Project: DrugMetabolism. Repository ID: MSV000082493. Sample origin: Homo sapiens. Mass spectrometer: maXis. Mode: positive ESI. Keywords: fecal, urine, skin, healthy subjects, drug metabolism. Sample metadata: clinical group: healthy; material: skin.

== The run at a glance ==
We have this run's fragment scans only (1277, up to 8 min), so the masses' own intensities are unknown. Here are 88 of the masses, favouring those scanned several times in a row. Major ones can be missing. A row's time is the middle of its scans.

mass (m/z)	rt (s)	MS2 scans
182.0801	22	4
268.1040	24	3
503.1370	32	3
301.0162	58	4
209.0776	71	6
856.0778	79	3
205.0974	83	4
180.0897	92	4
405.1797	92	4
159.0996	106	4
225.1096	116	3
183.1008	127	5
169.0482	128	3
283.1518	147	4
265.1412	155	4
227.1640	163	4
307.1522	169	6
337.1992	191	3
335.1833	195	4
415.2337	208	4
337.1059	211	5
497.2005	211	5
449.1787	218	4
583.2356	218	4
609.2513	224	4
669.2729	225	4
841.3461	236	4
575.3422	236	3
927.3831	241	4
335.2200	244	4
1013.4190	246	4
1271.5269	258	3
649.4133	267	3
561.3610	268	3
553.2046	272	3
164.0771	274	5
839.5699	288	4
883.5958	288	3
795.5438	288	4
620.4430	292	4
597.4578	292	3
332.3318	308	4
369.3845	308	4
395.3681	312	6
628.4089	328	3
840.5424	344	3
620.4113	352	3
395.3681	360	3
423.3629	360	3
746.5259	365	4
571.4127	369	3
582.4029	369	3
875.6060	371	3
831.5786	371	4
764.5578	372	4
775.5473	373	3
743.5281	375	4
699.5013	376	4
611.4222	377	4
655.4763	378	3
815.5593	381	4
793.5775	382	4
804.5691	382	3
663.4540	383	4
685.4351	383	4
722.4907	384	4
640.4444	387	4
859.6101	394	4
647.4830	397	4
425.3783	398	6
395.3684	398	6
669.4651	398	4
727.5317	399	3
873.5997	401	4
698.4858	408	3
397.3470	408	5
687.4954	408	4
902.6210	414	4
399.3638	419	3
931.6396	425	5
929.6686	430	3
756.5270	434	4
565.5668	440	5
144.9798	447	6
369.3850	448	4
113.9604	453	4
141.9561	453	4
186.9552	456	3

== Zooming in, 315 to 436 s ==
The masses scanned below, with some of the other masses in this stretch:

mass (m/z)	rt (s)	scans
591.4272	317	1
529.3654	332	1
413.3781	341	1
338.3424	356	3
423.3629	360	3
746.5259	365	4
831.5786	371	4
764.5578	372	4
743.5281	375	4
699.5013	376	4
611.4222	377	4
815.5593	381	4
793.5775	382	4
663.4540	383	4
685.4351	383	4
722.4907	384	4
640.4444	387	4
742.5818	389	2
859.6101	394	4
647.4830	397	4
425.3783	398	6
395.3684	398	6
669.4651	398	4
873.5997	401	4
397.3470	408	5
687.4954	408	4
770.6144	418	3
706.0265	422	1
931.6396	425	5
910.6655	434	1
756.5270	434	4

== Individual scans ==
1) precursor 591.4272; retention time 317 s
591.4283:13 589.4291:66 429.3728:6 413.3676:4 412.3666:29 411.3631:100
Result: C35H59O7+; most likely C35H58O7 as [M+H]+. No structure assigned.
Structure candidates for C35H58O7 [M+H]+, most likely first: CCC(CCC(C)C1CCC2C3C(=O)C=C4CC(OC5OC(CO)C(O)C(O)C5O)CCC4(C)C3CCC12C)C(C)C (0.47) | something else (0.53)

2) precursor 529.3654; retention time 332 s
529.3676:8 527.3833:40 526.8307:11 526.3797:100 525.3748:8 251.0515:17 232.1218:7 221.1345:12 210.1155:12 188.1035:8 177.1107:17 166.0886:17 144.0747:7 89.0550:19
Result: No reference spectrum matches. No formula scored well. Fragments with one fitting formula: 144.0747 C5H10N3O2+.

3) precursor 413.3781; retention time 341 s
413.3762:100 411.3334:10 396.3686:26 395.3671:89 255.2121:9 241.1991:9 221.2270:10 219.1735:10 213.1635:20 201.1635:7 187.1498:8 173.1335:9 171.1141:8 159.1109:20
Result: The ion is C29H49O+.

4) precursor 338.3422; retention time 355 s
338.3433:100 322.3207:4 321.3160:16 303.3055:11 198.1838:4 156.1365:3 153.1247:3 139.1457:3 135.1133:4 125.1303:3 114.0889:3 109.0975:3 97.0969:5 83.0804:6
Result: C22H44NO+; most likely C22H43NO as [M+H]+. No structure assigned.

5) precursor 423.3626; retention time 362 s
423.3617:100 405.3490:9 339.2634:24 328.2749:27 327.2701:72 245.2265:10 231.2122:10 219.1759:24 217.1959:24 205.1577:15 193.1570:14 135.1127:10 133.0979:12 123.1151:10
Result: The ion is C30H47O+.

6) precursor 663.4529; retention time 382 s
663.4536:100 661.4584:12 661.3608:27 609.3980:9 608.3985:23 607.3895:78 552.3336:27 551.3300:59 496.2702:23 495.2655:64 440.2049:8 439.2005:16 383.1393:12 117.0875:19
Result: Formula C42H63O4P, ion [M+H]+. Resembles Tris(2,4-di-tert-butylphenyl)phosphate (CC(C)(C)c1ccc(OP(=O)(Oc2ccc(C(C)(C)C)cc2C(C)(C)C)Oc2ccc(C(C)(C)C)cc2C(C)(C)C)c(C(C)(C)C)c1) but not peak for peak; possibly an isomer.

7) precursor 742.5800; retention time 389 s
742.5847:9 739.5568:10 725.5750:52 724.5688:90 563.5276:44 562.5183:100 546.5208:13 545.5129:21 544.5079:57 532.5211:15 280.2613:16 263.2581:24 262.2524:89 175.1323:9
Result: C42H80NO9+; most likely C42H79NO9 as [M+H]+. No structure assigned.

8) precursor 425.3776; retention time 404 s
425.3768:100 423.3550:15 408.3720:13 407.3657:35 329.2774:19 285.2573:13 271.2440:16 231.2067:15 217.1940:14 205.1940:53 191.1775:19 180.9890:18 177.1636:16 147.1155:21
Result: The ion is C30H49O+.
Structure candidates for C30H52O3 [M+H-2H2O]+, most likely first: Protopanaxadiol, CC(C)=CCCC(C)(O)C1CCC2(C)C1C(O)CC1C3(C)CCC(O)C(C)(C)C3CCC12C (0.24) | something else (0.76)

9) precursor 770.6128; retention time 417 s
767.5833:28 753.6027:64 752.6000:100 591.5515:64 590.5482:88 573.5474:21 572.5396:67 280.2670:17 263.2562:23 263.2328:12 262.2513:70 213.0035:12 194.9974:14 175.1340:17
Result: C44H84NO9+; most likely C44H83NO9 as [M+H]+. No structure assigned.

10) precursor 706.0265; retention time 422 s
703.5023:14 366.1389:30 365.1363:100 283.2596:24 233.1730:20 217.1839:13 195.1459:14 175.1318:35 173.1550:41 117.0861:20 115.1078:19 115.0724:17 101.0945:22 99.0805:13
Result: Level 4: C21H24BrF2N7O11 | [M+K]+.

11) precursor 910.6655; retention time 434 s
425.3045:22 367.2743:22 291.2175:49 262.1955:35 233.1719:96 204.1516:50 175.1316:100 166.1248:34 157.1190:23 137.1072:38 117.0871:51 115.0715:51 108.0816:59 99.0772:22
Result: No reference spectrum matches. No formula scored well. Fragments with one fitting formula: 137.1072 C8H13N2+, 108.0816 C7H10N+.

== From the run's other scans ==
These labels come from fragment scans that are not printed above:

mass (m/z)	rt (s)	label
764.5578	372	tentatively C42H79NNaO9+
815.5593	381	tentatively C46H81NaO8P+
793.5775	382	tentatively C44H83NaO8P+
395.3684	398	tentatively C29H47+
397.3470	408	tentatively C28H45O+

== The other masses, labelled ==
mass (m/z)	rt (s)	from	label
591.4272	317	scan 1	probably C35H58O7 [M+H]+
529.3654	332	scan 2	unassigned
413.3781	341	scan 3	C29H49O+
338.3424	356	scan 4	probably C22H43NO [M+H]+
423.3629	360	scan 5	C30H47O+
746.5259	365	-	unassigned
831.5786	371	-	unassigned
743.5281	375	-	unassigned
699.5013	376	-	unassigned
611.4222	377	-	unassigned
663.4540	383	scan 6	tentatively Tris(2,4-di-tert-butylphenyl)phosphate or an isomer, C42H63O4P [M+H]+, usually a lab contaminant
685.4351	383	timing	probably [M+Na]+ of the molecule that gives 663.4540 (tentatively Tris(2,4-di-tert-butylphenyl)phosphate or an isomer), usually a lab contaminant
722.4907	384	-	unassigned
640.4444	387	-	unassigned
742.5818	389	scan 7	probably C42H79NO9 [M+H]+
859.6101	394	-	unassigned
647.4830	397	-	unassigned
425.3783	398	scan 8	C30H49O+
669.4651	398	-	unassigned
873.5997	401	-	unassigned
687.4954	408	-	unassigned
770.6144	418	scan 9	probably C44H83NO9 [M+H]+
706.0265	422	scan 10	probably C21H24BrF2N7O11 [M+K]+
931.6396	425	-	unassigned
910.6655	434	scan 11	unassigned
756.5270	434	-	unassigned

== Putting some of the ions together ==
- At 383 s, 2 masses probably come from one molecule, tentatively Tris(2,4-di-tert-butylphenyl)phosphate or an isomer (C42H63O4P), usually a lab contaminant: 663.4540 [M+H]+ and 685.4351 [M+Na]+.